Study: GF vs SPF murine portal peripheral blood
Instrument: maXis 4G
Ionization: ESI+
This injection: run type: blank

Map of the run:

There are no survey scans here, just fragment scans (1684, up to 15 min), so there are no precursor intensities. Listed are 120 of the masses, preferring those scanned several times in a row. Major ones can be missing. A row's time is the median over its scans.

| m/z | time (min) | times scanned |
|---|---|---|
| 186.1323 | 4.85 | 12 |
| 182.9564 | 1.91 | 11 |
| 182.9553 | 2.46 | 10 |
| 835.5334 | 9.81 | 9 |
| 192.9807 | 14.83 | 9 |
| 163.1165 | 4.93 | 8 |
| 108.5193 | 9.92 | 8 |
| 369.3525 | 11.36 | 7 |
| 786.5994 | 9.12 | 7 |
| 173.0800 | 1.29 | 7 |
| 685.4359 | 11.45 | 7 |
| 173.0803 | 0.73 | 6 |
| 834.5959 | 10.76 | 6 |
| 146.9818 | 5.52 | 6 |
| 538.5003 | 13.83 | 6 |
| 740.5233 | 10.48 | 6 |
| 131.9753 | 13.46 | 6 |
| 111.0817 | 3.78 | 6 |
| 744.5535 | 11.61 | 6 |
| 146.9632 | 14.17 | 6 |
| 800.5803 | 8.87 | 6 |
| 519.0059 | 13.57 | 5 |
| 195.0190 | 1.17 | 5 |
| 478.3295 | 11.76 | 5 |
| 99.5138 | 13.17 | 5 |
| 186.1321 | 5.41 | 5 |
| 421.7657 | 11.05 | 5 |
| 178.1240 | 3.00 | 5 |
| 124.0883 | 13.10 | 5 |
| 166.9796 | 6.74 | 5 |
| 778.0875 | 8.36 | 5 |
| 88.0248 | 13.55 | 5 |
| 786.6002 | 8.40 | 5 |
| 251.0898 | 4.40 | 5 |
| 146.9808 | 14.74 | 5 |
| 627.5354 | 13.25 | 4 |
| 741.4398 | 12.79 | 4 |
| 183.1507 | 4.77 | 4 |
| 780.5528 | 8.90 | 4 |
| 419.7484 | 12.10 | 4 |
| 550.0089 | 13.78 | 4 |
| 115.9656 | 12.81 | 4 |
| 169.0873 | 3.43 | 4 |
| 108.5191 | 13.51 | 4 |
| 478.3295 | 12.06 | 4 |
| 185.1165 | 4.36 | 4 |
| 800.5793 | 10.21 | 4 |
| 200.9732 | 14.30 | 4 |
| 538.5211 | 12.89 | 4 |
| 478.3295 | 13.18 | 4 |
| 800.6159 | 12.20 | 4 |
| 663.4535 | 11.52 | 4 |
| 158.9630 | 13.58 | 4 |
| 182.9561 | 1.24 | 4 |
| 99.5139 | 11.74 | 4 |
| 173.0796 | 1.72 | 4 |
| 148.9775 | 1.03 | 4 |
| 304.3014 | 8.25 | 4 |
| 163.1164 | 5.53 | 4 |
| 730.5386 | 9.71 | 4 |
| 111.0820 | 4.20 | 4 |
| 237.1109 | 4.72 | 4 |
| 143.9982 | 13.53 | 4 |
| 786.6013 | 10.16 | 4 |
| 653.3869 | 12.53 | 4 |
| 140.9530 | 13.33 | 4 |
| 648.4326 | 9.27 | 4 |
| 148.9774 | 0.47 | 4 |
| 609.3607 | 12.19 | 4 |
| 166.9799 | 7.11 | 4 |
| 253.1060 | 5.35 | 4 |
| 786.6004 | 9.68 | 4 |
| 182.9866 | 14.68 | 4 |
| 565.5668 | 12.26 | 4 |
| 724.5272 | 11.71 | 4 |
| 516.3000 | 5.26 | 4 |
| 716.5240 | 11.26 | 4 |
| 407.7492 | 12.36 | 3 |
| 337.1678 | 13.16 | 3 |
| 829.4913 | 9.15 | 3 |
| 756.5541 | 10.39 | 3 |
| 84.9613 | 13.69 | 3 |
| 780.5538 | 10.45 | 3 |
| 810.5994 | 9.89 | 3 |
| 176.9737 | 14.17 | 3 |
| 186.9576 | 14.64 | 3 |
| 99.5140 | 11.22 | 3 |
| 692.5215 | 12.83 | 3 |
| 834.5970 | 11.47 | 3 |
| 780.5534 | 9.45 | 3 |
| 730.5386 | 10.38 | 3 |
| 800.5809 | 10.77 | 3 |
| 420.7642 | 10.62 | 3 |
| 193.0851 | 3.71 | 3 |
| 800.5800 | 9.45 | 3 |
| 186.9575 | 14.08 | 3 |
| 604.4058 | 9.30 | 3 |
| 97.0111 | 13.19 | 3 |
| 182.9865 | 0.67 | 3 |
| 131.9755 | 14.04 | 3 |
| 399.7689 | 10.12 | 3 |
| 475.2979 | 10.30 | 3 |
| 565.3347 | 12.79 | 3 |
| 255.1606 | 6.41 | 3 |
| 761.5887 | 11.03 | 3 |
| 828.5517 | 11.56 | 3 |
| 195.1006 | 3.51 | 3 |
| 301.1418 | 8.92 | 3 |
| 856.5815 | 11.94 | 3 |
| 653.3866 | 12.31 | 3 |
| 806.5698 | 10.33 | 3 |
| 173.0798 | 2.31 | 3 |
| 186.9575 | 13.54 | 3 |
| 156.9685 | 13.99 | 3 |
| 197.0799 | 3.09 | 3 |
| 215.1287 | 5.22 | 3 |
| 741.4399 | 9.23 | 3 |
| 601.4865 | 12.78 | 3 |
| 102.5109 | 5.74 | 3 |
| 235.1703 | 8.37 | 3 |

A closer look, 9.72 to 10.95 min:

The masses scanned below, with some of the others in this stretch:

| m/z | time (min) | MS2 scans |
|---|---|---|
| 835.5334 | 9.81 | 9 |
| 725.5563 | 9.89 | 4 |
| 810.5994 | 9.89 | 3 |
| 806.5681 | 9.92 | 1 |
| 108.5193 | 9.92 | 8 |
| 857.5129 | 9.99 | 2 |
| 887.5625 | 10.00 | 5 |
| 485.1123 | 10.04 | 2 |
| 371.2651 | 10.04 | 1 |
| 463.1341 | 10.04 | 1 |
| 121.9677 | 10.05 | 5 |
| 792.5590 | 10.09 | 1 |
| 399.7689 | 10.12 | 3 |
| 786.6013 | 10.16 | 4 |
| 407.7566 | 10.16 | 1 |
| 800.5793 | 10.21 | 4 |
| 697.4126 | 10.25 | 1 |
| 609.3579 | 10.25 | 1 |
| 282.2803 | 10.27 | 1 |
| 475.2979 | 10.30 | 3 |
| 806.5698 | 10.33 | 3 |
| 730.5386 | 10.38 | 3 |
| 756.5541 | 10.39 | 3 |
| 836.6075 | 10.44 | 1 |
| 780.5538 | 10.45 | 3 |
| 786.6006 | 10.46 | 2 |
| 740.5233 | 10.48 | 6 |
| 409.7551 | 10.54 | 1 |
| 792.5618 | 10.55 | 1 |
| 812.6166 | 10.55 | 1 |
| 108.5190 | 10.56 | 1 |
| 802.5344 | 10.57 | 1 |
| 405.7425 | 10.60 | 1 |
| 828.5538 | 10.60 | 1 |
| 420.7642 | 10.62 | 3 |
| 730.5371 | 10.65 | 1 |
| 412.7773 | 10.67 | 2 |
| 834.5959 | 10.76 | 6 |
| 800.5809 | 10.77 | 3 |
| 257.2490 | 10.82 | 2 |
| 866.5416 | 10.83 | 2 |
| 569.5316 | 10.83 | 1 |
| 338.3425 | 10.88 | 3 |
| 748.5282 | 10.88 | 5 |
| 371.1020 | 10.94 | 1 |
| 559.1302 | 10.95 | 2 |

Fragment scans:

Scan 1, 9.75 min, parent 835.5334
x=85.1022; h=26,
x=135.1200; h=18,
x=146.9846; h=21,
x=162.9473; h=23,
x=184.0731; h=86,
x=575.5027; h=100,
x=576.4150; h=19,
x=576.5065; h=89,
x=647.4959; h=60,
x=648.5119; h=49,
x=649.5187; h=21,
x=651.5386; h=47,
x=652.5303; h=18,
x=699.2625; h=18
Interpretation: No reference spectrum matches. Formula: undetermined.

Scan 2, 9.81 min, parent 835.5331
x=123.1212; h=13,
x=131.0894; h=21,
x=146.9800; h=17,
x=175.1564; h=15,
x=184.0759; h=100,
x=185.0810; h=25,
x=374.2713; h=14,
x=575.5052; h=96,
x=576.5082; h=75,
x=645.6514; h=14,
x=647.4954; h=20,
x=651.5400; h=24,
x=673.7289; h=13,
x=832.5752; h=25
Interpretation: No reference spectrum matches. Formula: undetermined.

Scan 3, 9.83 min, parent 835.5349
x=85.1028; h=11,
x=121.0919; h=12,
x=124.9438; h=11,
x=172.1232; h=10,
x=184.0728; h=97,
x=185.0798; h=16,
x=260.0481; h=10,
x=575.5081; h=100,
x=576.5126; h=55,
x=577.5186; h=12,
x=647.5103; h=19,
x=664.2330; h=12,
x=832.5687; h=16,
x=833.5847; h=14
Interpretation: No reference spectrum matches. Formula: undetermined.

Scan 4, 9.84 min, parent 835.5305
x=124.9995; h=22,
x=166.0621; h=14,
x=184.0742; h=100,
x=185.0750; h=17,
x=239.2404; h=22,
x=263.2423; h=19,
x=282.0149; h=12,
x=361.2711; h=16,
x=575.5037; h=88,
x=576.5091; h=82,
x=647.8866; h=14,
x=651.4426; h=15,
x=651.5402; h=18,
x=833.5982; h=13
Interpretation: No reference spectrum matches. Formula: undetermined.

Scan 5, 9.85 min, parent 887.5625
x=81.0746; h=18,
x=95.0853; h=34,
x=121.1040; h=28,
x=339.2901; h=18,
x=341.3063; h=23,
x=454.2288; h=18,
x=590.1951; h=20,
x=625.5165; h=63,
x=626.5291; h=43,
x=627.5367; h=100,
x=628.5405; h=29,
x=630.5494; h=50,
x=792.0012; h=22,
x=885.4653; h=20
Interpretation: Tentatively the lipid PI 38:4 (C47H83O13P, [M+H]+).

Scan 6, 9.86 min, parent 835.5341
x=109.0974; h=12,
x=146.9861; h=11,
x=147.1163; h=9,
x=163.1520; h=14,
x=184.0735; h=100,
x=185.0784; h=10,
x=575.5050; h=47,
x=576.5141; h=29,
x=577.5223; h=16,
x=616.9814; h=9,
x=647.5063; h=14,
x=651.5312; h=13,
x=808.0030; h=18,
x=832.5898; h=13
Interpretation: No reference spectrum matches. Formula: undetermined.

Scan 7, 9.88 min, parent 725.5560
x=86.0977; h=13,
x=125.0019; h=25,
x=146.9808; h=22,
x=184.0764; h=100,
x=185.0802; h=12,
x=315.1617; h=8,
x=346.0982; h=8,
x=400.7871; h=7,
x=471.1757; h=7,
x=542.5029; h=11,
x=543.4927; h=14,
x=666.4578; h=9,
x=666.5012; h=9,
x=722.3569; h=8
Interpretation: Tentatively the lipid SM 36:4;O2 (C41H77N2O6P, [M+H]+). This scan alone may not settle the call.
Fragment ions: 86.0977 C5H12N+ | 125.0019 C2H6O4P+ | 184.0764 C12H10NO+

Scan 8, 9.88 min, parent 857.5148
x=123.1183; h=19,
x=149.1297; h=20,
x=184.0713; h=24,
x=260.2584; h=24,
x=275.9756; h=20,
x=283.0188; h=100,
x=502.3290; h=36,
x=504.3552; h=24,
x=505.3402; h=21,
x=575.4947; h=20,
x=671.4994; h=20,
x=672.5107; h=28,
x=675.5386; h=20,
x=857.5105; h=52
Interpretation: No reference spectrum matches. Formula: undetermined.

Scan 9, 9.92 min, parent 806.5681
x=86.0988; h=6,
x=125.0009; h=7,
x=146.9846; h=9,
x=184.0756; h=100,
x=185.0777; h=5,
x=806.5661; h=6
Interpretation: Ion C46H81NO8P+, likely [M+H]+ of C46H80NO8P; structure open. This scan alone may not settle the call.
Fragment ions: 125.0009 C2H6O4P+ | 146.9846 C4H4O4P+ | 184.0756 C5H15NO4P+

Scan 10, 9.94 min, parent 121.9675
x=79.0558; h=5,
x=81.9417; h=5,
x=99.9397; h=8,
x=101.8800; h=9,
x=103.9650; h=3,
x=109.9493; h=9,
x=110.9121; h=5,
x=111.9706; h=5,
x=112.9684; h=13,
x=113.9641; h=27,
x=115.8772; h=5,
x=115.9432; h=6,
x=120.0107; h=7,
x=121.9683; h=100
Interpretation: Likely inorganic or metal-containing ion.

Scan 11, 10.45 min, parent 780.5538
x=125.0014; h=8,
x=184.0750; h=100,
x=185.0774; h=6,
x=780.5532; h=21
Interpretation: Ion C44H79NO8P+, likely [M+H]+ of C44H78NO8P; structure open.
Fragment ions: 125.0014 C2H6O4P+ | 184.0750 C5H15NO4P+

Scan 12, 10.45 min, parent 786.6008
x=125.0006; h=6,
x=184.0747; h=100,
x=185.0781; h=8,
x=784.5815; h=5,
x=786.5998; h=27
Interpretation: Lipid: PC 36:2 (C44H84NO8P, [M+H]+). Only the total of carbons and double bonds is known.
Fragment ions: 125.0006 C2H6O4P+ | 184.0747 C5H15NO4P+ | 786.5998 C44H85NO8P+ (precursor)

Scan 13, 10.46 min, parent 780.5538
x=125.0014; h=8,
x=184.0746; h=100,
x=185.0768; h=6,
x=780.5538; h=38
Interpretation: [M+H]+ of PC 36:5, C44H78NO8P (rule-based lipid annotation).
Fragment ions: 125.0014 C2H6O4P+ | 184.0746 C5H15NO4P+ | 780.5538 C44H79NO8P+ (precursor)

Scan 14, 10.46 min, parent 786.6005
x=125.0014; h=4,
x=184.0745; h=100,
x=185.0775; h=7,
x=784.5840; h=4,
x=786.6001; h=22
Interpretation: Lipid: PC 36:2 (C44H84NO8P, [M+H]+).
Fragment ions: 125.0014 C2H6O4P+ | 184.0745 C5H15NO4P+ | 786.6001 C44H85NO8P+ (precursor)

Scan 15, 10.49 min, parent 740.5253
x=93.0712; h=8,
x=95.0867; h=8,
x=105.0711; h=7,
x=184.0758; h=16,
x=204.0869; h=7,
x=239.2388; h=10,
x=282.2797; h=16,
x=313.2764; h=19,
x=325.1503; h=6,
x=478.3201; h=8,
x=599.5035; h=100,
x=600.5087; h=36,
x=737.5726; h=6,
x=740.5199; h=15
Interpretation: Composition C41H75NO8P+; not identified further.
Fragment ions: 93.0712 C7H9+ | 95.0867 C7H11+ | 105.0711 C8H9+ | 184.0758 C5H15NO4P+ | 239.2388 C16H31O+ | 313.2764 C19H37O3+ | 740.5199 C41H75NO8P+ (precursor)

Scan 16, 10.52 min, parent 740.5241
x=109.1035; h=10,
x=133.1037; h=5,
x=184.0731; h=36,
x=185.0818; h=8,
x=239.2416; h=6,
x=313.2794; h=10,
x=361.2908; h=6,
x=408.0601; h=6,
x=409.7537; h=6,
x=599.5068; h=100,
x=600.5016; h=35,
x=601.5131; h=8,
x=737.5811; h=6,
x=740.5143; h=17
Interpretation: Composition C41H75NO8P+; not identified further. Class: Glycerophospholipids.
Fragment ions: 185.0818 C9H13O4+ | 313.2794 C22H35N+• | 599.5068 C39H67O4+ | 600.5016 C38H66NO4+

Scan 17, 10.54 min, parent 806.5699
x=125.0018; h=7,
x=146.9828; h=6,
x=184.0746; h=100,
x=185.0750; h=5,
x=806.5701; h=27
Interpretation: Ion C46H81NO8P+, likely [M+H]+ of C46H80NO8P; structure open.
Fragment ions: 125.0018 C2H6O4P+ | 184.0746 C5H15NO4P+ | 806.5701 C46H81NO8P+ (precursor)

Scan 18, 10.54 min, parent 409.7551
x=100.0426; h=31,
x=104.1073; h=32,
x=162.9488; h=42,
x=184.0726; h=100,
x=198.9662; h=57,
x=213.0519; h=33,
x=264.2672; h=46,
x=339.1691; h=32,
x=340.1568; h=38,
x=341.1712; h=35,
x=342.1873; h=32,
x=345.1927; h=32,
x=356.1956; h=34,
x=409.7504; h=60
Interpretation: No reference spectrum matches. Formula: undetermined.

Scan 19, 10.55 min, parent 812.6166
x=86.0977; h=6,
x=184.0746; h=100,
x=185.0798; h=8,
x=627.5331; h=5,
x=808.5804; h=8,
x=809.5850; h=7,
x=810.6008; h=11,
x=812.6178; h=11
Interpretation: Tentatively the lipid PC 38:3 (C46H86NO8P, [M+H]+). The call may need more than this one scan.
Fragment ions: 86.0977 C5H12N+ | 184.0746 C5H15NO4P+ | 812.6178 C46H87NO8P+ (precursor)

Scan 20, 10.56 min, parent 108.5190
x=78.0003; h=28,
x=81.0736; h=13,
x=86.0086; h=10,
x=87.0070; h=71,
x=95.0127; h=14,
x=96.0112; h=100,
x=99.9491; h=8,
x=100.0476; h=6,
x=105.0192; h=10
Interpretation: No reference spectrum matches. Formula: undetermined.

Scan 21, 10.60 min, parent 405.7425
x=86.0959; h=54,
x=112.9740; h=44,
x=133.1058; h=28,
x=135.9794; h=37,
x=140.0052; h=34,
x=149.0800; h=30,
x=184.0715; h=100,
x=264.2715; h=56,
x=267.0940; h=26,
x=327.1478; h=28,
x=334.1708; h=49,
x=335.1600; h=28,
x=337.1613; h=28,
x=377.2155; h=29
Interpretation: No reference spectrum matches. Formula: undetermined.

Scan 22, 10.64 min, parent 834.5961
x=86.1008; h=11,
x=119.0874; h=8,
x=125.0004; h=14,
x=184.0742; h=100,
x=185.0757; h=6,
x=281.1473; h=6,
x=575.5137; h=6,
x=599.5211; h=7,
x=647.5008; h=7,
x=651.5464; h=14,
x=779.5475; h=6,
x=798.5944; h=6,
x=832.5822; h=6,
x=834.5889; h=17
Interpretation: PC 40:6, C48H84NO8P, [M+H]+; phosphatidylcholine by its class-specific fragments. Sum composition; the individual chains are not resolved.
Fragment ions: 119.0874 C9H11+ | 125.0004 C2H6O4P+ | 184.0742 C5H15NO4P+ | 599.5211 C36H72O4P+

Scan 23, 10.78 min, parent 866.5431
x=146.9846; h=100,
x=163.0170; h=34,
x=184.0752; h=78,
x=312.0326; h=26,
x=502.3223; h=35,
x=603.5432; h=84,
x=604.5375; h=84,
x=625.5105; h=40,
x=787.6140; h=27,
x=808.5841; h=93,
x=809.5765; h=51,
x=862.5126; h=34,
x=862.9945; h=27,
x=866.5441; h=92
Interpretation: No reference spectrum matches. Formula: undetermined.

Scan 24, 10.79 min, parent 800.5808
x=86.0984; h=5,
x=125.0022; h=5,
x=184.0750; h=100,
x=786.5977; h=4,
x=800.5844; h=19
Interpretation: Ion C44H83NO9P+, likely [M+H]+ of C44H82NO9P; structure open. This scan alone may not settle the call.
Fragment ions: 184.0750 C5H15NO4P+ | 800.5844 C44H83NO9P+ (precursor)

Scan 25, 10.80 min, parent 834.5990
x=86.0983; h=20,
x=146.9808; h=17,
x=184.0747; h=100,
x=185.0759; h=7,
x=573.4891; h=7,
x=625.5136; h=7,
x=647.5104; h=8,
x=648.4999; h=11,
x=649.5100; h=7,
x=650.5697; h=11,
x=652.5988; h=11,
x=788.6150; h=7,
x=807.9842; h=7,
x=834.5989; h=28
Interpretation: Ion C48H85NO8P+, likely [M+H]+ of C48H84NO8P; structure open.
Fragment ions: 184.0747 C5H15NO4P+ | 648.4999 C35H71NO7P+ | 834.5989 C48H85NO8P+ (precursor)

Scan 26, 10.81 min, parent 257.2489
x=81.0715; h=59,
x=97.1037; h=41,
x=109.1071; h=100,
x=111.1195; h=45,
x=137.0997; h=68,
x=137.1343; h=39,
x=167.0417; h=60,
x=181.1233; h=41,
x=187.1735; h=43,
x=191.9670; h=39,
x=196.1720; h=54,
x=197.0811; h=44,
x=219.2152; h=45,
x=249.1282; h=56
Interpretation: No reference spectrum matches. Formula: undetermined.

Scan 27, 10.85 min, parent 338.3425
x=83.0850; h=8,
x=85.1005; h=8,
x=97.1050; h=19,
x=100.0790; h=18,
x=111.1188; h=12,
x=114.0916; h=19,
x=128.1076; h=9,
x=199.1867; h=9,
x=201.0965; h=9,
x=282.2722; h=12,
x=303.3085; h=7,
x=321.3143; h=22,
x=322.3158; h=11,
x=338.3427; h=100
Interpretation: Best ion formula, uncertain: C22H44NO+.

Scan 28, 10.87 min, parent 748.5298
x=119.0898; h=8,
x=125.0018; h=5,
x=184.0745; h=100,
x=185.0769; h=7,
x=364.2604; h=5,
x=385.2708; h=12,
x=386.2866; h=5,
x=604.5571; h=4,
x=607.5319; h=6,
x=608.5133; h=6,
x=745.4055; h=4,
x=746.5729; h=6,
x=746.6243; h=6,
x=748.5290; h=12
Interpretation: Best ion formula, uncertain: C43H75NO7P+. Class: Glycerophospholipids.
Fragment ions: 125.0018 C2H6O4P+ | 184.0745 C5H15NO4P+ | 748.5290 C43H75NO7P+ (precursor)

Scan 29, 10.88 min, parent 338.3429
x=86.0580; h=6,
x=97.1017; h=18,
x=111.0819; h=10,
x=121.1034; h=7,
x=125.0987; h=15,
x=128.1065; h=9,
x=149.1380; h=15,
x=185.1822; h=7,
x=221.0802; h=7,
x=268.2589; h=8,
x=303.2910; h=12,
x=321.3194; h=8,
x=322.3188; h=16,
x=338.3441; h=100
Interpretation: Best ion formula, uncertain: C22H44NO+.

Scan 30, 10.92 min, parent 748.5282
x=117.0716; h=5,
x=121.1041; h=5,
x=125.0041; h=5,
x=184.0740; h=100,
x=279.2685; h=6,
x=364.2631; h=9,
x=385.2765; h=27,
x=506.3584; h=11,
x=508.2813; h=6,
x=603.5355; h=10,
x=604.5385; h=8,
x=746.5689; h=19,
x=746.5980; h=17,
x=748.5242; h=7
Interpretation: Best ion formula, uncertain: C43H75NO7P+.
Fragment ions: 117.0716 C9H9+ | 184.0740 C5H15NO4P+ | 364.2631 C18H39NO4P+ | 506.3584 C30H51O4P+•

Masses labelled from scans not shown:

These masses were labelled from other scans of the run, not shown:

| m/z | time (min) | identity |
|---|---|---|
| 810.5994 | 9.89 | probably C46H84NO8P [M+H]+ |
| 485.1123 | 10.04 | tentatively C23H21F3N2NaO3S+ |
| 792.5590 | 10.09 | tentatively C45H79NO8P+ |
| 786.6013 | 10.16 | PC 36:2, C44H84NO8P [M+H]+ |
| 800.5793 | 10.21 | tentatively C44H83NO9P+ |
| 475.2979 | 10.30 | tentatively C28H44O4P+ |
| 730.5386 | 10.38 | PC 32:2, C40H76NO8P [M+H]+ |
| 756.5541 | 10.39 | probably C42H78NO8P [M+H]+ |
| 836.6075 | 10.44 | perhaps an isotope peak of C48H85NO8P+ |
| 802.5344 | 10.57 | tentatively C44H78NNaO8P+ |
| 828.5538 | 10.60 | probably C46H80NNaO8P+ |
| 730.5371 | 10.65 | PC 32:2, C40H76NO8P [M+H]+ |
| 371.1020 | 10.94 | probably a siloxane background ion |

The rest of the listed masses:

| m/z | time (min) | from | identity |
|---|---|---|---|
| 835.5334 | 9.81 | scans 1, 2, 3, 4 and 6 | no label |
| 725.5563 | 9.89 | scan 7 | tentatively SM 36:4;O2, C41H77N2O6P [M+H]+ |
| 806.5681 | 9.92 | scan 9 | probably C46H80NO8P [M+H]+ |
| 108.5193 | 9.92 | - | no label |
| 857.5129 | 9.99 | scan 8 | no label |
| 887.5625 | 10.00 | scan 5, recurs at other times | tentatively PI 38:4, C47H83O13P [M+H]+ (perhaps background, or a peak's tail) |
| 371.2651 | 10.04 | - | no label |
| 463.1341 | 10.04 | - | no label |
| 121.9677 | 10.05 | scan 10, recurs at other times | probably an inorganic or metal-containing ion (perhaps background, or a peak's tail) |
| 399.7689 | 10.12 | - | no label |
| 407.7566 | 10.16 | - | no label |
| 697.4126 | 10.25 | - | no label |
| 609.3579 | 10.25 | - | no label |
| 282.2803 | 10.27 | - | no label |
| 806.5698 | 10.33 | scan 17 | probably C46H80NO8P [M+H]+ |
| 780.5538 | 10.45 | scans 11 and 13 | PC 36:5, C44H78NO8P [M+H]+ |
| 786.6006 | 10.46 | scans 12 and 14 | PC 36:2, C44H84NO8P [M+H]+ |
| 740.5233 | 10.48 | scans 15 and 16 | C41H75NO8P+ |
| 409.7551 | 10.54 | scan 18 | no label |
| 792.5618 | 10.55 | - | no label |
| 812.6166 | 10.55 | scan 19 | tentatively PC 38:3, C46H86NO8P [M+H]+ |
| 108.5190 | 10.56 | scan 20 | no label |
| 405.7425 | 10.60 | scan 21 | no label |
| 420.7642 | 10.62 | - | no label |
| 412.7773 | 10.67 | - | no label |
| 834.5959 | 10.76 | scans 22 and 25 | PC 40:6, C48H84NO8P [M+H]+ |
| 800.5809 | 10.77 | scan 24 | probably C44H82NO9P [M+H]+ |
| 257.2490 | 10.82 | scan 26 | no label |
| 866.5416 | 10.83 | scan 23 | no label |
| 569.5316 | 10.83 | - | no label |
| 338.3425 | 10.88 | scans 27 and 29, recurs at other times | tentatively C22H44NO+ (perhaps background, or a peak's tail) |
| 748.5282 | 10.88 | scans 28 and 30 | tentatively C43H75NO7P+ |
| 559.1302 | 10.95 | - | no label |